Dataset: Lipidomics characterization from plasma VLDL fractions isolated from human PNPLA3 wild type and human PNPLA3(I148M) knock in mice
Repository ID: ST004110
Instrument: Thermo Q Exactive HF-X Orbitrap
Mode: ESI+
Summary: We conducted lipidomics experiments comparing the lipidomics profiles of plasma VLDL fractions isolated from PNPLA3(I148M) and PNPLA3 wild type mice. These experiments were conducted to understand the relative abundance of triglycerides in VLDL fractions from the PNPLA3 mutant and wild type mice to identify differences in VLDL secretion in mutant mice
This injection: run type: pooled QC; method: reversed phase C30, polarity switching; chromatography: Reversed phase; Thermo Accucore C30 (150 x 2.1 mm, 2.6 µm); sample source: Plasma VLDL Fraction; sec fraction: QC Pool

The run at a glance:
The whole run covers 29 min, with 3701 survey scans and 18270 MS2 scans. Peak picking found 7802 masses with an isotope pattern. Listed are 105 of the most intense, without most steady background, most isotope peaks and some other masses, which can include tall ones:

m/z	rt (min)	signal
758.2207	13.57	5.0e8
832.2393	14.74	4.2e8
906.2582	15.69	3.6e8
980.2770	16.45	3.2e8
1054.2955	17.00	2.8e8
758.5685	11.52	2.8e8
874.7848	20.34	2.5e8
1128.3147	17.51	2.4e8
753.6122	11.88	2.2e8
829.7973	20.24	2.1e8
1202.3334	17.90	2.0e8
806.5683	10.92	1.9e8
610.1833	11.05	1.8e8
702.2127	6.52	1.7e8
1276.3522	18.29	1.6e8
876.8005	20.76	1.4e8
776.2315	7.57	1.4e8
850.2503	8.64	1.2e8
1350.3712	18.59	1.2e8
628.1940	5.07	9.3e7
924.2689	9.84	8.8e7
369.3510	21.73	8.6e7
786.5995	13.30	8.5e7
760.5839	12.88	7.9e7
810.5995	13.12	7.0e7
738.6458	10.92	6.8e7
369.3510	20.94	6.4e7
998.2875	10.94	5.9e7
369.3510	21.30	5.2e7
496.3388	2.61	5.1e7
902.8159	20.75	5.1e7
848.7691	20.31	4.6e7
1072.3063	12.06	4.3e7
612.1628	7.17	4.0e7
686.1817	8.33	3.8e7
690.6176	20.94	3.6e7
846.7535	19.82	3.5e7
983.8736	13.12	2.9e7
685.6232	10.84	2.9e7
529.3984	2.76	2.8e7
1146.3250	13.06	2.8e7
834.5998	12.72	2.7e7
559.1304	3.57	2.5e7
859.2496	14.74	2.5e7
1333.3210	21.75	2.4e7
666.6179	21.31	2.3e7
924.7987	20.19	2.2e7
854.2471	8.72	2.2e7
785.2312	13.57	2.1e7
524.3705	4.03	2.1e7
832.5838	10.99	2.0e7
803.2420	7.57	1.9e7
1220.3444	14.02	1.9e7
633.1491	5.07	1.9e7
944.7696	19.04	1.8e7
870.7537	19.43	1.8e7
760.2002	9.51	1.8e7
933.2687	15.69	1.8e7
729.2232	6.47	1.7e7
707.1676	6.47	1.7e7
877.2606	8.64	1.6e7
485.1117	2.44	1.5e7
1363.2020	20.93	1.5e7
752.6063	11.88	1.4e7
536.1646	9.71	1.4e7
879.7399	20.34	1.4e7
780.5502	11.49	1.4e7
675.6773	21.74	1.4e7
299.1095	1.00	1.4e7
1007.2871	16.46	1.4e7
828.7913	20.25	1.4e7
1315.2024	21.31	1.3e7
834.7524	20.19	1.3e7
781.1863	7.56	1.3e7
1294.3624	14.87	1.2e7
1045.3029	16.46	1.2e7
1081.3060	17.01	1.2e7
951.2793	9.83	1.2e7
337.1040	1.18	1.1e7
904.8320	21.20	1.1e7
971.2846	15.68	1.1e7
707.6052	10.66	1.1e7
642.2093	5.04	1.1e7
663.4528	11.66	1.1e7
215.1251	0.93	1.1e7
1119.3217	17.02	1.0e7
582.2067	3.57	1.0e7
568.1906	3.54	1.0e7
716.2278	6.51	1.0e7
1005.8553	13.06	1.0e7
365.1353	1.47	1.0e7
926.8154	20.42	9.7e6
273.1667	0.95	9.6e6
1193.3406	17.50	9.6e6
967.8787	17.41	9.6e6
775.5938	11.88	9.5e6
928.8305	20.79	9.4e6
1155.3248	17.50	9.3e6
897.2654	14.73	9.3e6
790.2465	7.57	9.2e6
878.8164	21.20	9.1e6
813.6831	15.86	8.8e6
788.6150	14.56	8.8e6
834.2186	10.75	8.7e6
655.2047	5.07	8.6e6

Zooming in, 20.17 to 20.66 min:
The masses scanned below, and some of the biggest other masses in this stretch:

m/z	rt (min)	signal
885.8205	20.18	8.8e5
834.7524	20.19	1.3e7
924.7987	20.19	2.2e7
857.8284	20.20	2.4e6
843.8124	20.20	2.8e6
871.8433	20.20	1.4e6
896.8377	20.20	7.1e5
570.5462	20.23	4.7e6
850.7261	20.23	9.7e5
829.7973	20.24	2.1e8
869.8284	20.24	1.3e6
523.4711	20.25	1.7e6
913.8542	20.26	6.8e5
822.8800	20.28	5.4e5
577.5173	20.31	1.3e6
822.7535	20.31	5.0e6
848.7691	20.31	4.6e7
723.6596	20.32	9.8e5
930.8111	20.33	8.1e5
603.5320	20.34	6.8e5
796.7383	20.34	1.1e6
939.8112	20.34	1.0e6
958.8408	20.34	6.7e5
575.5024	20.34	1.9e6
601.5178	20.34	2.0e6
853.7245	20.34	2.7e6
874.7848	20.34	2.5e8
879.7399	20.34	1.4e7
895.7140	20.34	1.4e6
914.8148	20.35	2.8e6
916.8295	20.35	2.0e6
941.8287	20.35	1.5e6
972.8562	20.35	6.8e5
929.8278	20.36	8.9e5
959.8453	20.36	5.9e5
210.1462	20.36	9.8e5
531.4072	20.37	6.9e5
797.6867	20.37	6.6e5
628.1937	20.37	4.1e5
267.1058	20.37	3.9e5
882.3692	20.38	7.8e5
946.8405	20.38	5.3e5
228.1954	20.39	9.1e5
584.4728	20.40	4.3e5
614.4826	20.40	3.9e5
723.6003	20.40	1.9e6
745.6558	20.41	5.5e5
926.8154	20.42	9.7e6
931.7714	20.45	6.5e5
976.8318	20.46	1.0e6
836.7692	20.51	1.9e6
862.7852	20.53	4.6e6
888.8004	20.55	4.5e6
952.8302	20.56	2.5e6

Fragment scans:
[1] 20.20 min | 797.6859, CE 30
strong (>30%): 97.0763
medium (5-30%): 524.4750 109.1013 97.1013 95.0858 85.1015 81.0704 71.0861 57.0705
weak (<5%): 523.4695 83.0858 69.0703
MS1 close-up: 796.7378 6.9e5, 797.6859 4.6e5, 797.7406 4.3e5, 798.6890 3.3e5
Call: By mass alone: 109.1013 C8H13+, 97.1013 C7H13+, 97.0763 C5H9N2+, 95.0858 C7H11+, 85.1015 C6H13+, 81.0704 C6H9+, 71.0861 C5H11+.

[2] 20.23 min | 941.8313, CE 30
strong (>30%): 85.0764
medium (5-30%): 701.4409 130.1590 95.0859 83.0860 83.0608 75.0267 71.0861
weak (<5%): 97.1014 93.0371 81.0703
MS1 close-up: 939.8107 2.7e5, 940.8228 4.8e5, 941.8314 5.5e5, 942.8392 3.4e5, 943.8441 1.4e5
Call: By mass alone: 130.1590 C8H20N+, 95.0859 C7H11+, 85.0764 C4H9N2+, 83.0860 C6H11+, 83.0608 C4H7N2+.

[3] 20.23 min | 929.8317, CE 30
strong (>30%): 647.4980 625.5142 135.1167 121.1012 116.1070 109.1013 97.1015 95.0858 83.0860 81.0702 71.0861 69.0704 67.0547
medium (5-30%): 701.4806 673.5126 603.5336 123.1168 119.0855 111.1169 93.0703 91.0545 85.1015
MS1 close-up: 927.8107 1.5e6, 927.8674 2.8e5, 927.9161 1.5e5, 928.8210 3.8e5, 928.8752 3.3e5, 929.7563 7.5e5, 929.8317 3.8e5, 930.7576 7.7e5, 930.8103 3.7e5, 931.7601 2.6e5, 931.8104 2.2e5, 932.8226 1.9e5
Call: By mass alone: 135.1167 C10H15+, 123.1168 C9H15+, 121.1012 C9H13+, 119.0855 C9H11+, 116.1070 C6H14NO+, 111.1169 C8H15+, 109.1013 C8H13+, 97.1015 C7H13+, 95.0858 C7H11+, 93.0703 C7H9+, 91.0545 C7H7+, 85.1015 C6H13+, 83.0860 C6H11+, 81.0702 C6H9+, 71.0861 C5H11+, 69.0704 C5H9+, 67.0547 C5H7+. The spectrum may be mixed.

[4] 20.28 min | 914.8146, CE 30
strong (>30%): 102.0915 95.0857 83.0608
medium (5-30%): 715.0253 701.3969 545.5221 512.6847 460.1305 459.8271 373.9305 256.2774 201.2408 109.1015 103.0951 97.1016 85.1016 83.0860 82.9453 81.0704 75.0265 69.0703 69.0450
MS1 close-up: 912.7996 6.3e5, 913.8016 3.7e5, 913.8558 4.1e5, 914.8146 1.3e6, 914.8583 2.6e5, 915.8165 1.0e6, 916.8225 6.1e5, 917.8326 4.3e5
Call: Ion formula probably C58H108NO6+. (p = 0.53).
Peaks: 69.0703 C5H9+; 81.0704 C6H9+; 83.0860 C6H11+; 85.1016 C6H13+; 95.0857 C7H11+; 97.1016 C7H13+; 109.1015 C8H13+

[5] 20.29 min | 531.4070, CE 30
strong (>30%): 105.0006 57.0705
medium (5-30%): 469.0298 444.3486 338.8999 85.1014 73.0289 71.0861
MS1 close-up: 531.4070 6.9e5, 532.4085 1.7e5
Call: [M+H]+ of C30H58O5S; probably CCCCCCCCCCCCOC(=O)CCSCCC(=O)OCCCCCCC(O)CCCCC or a near isomer. (p = 0.84). Class: Carboxylic acids and derivatives.
Peaks: 57.0705 C4H9+; 71.0861 C5H11+; 73.0289 C3H5O2+; 85.1014 C6H13+; 105.0006 C3H5O2S+

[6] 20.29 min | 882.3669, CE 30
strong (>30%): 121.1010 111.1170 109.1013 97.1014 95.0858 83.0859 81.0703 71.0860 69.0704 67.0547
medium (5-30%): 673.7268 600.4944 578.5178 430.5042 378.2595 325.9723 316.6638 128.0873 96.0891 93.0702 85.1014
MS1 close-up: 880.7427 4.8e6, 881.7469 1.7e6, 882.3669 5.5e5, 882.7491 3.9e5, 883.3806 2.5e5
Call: By mass alone: 121.1010 C9H13+, 111.1170 C8H15+, 109.1013 C8H13+, 97.1014 C7H13+, 95.0858 C7H11+, 93.0702 C7H9+, 85.1014 C6H13+, 83.0859 C6H11+, 81.0703 C6H9+, 71.0860 C5H11+, 69.0704 C5H9+, 67.0547 C5H7+.

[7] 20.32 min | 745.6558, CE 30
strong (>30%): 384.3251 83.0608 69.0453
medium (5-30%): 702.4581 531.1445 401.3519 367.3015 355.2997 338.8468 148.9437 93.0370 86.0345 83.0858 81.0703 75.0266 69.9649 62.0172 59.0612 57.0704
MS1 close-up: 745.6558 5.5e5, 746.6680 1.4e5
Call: By mass alone: 83.0858 C6H11+, 83.0608 C4H7N2+, 81.0703 C6H9+, 57.0704 C4H9+.

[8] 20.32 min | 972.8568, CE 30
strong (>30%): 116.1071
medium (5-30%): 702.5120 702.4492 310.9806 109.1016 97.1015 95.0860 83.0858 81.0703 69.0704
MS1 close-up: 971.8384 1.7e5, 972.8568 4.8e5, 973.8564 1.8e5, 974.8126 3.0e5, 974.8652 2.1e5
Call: By mass alone: 116.1071 C6H14NO+, 109.1016 C8H13+, 97.1015 C7H13+, 95.0860 C7H11+, 83.0858 C6H11+, 81.0703 C6H9+, 69.0704 C5H9+.

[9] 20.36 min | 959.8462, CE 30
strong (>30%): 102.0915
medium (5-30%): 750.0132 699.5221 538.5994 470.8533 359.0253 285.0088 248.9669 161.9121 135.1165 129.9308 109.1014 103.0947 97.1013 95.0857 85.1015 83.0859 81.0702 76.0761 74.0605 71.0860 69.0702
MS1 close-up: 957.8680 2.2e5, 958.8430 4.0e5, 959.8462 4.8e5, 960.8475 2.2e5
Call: By mass alone: 135.1165 C10H15+, 109.1014 C8H13+, 102.0915 C5H12NO+, 97.1013 C7H13+, 95.0857 C7H11+, 85.1015 C6H13+, 83.0859 C6H11+, 81.0702 C6H9+, 76.0761 C3H10NO+, 74.0605 C3H8NO+, 71.0860 C5H11+, 69.0702 C5H9+.

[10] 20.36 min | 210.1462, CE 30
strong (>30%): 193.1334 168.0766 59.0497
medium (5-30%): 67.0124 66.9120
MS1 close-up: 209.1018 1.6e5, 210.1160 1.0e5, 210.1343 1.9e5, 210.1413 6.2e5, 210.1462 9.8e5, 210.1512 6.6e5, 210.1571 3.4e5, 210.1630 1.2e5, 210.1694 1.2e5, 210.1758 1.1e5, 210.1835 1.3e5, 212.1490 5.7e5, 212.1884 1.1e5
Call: By mass alone: 59.0497 C3H7O+. The spectrum may be mixed.

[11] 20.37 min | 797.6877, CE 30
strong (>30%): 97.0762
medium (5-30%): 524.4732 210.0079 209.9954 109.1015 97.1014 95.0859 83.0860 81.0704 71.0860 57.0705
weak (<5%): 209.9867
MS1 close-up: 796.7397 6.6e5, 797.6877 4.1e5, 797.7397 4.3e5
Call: By mass alone: 109.1015 C8H13+, 97.1014 C7H13+, 97.0762 C5H9N2+, 95.0859 C7H11+, 83.0860 C6H11+, 81.0704 C6H9+, 71.0860 C5H11+. The spectrum may be mixed.

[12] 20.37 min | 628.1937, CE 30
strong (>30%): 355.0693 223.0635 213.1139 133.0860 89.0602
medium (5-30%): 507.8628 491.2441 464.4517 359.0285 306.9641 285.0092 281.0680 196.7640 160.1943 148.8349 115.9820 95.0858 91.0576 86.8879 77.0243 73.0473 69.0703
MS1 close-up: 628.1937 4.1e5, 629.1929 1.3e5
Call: By mass alone: 133.0860 C6H13O3+, 95.0858 C7H11+, 89.0602 C4H9O2+, 69.0703 C5H9+.

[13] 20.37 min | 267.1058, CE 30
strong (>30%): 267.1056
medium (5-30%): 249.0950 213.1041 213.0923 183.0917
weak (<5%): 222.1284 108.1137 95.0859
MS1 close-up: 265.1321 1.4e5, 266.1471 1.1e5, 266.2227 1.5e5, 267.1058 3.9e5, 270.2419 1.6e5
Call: Precursor loses H2O to 249.0950. By mass alone: 95.0859 C7H11+.

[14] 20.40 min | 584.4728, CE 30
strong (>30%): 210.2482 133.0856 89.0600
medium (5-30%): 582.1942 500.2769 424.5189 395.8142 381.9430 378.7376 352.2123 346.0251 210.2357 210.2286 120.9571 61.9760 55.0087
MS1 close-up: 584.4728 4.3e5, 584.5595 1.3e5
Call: Ion C30H66NO9+, likely [M+NH4]+ of C30H62O9; structure open. Some main peaks are unassigned, so the spectrum may be mixed.

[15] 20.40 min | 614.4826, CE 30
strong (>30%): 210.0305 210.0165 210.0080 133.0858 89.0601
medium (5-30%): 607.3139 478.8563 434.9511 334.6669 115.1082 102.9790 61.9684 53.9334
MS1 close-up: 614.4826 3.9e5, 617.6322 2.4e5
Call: Ion formula probably C31H68NO10+.

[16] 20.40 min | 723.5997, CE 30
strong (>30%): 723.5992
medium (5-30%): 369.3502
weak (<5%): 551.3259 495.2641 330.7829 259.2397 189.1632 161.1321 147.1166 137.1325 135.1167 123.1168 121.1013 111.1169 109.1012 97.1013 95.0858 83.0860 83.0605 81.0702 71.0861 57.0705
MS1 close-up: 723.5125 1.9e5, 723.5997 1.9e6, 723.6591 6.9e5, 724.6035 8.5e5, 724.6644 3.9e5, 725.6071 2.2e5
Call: By mass alone: 147.1166 C11H15+, 137.1325 C10H17+, 135.1167 C10H15+, 123.1168 C9H15+, 121.1013 C9H13+, 111.1169 C8H15+, 109.1012 C8H13+, 97.1013 C7H13+, 95.0858 C7H11+, 83.0860 C6H11+, 83.0605 C4H7N2+, 81.0702 C6H9+, 71.0861 C5H11+.

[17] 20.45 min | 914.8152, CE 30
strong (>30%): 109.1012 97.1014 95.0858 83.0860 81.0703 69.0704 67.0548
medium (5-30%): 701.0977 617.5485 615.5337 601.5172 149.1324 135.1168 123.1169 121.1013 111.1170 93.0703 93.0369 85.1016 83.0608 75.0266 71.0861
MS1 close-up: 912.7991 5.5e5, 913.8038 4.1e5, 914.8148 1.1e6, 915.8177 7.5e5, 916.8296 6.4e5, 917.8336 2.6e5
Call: triacylglycerol; TG 55:4; C58H104O6; [M+NH4]+.
Peaks: 67.0548 C5H7+; 69.0704 C5H9+; 71.0861 C5H11+; 81.0703 C6H9+; 83.0860 C6H11+; 85.1016 C6H13+; 93.0703 C7H9+; 95.0858 C7H11+; 97.1014 C7H13+; 109.1012 C8H13+; 111.1170 C8H15+; 121.1013 C9H13+; 123.1169 C9H15+; 135.1168 C10H15+; 149.1324 C11H17+; 615.5337 C40H71O4+

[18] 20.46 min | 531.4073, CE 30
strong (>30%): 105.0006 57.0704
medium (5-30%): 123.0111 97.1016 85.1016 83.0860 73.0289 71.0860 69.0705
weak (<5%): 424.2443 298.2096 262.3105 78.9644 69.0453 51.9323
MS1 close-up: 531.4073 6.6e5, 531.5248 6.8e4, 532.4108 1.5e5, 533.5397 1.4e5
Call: [M+H]+ of C30H58O5S; probably CCCCCCCCCCCCOC(=O)CCSCCC(=O)OCCCCCCC(O)CCCCC or a near isomer. (p = 0.85). Class: Carboxylic acids and derivatives.
Peaks: 57.0704 C4H9+; 69.0705 C5H9+; 71.0860 C5H11+; 73.0289 C3H5O2+; 83.0860 C6H11+; 85.1016 C6H13+; 97.1016 C7H13+; 105.0006 C3H5O2S+; 123.0111 C3H7O3S+

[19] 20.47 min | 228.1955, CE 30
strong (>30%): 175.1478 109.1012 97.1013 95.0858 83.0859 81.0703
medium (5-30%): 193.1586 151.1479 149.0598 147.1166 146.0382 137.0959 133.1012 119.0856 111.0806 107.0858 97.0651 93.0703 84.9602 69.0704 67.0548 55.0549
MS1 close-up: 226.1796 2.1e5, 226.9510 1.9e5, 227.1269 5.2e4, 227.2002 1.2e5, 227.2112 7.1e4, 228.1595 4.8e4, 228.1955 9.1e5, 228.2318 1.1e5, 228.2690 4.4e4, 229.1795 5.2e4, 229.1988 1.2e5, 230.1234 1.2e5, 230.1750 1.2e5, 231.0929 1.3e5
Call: Ion formula C13H26NO2+; adduct and structure open. (p = 1.00). Class: Fatty Acyls.
Peaks: 55.0549 C4H7+; 67.0548 C5H7+; 69.0704 C5H9+; 81.0703 C6H9+; 83.0859 C6H11+; 93.0703 C7H9+; 95.0858 C7H11+; 97.0651 C6H9O+; 97.1013 C7H13+; 107.0858 C8H11+; 109.1012 C8H13+; 111.0806 C7H11O+; 119.0856 C9H11+; 133.1012 C10H13+; 147.1166 C11H15+; 151.1479 C11H19+ (C2H7NO2 lost); 175.1478 C13H19+ (2 H2O + NH3 lost); 193.1586 C13H21O+ (H2O + NH3 lost)

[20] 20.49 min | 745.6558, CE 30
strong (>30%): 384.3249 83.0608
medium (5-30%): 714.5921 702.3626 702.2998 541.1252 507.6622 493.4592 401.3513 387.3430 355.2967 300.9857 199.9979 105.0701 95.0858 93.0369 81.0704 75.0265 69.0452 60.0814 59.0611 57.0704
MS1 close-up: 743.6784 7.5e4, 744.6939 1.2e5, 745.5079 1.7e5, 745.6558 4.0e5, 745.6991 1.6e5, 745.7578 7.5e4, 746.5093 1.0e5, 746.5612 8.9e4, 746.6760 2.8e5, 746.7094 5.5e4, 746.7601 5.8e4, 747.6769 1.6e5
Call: By mass alone: 105.0701 C8H9+, 95.0858 C7H11+, 83.0608 C4H7N2+, 81.0704 C6H9+, 69.0452 C3H5N2+, 57.0704 C4H9+. The spectrum may be mixed.

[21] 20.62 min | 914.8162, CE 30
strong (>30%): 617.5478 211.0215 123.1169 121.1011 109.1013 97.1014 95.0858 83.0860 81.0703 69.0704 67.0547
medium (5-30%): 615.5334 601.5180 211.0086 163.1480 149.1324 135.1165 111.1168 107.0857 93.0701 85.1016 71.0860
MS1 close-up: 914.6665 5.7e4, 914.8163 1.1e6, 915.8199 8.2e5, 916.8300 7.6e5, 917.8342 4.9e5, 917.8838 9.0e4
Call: Lipid: TG 55:4 (C58H104O6, [M+NH4]+).
Peaks: 67.0547 C5H7+; 69.0704 C5H9+; 71.0860 C5H11+; 81.0703 C6H9+; 83.0860 C6H11+; 85.1016 C6H13+; 93.0701 C7H9+; 95.0858 C7H11+; 97.1014 C7H13+; 107.0857 C8H11+; 109.1013 C8H13+; 111.1168 C8H15+; 121.1011 C9H13+; 123.1169 C9H15+; 135.1165 C10H15+; 149.1324 C11H17+; 163.1480 C12H19+; 601.5180 C39H69O4+; 615.5334 C40H71O4+

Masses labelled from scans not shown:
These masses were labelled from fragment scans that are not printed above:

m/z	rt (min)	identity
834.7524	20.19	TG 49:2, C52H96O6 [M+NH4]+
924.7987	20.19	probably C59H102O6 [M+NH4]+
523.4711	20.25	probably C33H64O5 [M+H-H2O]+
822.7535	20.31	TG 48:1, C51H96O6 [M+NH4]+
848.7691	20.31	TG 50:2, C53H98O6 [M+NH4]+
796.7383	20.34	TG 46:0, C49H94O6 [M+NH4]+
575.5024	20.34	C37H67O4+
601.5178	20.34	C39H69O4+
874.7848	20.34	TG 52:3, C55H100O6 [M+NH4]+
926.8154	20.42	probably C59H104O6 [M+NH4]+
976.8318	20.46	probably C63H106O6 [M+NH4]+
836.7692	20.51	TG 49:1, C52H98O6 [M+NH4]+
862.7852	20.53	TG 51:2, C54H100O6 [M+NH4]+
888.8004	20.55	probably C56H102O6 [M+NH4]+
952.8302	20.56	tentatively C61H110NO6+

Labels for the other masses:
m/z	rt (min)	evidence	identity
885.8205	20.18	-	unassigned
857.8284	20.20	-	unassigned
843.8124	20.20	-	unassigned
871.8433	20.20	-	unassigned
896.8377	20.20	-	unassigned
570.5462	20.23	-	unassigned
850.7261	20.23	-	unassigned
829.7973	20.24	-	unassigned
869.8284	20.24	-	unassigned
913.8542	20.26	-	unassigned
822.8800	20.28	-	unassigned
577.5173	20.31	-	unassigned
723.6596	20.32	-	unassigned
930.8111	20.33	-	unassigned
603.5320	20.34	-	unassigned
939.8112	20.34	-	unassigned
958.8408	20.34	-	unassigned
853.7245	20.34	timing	probably [M+Na]+ of the molecule that gives 848.7691 (TG 50:2)
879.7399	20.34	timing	probably [M+Na]+ of the molecule that gives 874.7848 (TG 52:3)
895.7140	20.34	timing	probably [M+K]+ of the molecule that gives 874.7848 (TG 52:3)
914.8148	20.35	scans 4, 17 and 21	TG 55:4, C58H104O6 [M+NH4]+
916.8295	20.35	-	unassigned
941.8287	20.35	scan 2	unassigned
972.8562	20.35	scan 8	unassigned
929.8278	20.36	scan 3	unassigned
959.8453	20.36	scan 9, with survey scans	probably an isotope peak of 958.8408
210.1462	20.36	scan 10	unassigned
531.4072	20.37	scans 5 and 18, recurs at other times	likely CCCCCCCCCCCCOC(=O)CCSCCC(=O)OCCCCCCC(O)CCCCC or an isomer, C30H58O5S [M+H]+, usually a lab contaminant (perhaps background, or a peak's tail)
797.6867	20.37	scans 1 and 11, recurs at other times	unassigned (perhaps background, or a peak's tail)
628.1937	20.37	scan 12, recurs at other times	unassigned (perhaps background, or a peak's tail)
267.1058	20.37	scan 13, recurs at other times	unassigned (perhaps background, or a peak's tail)
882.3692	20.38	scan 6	unassigned
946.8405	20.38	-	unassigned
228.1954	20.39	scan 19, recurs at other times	C13H26NO2+ (perhaps background, or a peak's tail)
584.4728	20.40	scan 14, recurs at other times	probably C30H62O9 [M+NH4]+ (the spectrum may be mixed) (perhaps background, or a peak's tail)
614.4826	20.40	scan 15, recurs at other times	tentatively C31H68NO10+ (perhaps background, or a peak's tail)
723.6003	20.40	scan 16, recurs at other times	unassigned (perhaps background, or a peak's tail)
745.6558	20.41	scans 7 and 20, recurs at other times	unassigned (perhaps background, or a peak's tail)
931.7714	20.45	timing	probably [M+Na]+ of the molecule that gives 926.8154 (C59H104O6)

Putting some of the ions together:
- At 20.31 min, 2 masses probably come from one molecule, TG 50:2 (C53H98O6): 848.7691 [M+NH4]+ and 853.7245 [M+Na]+.
- At 20.34 min, 3 masses probably come from one molecule, TG 52:3 (C55H100O6): 874.7848 [M+NH4]+, 879.7399 [M+Na]+ and 895.7140 [M+K]+.
- At 20.42 min, 2 masses probably come from one molecule, C59H104O6: 926.8154 [M+NH4]+ and 931.7714 [M+Na]+.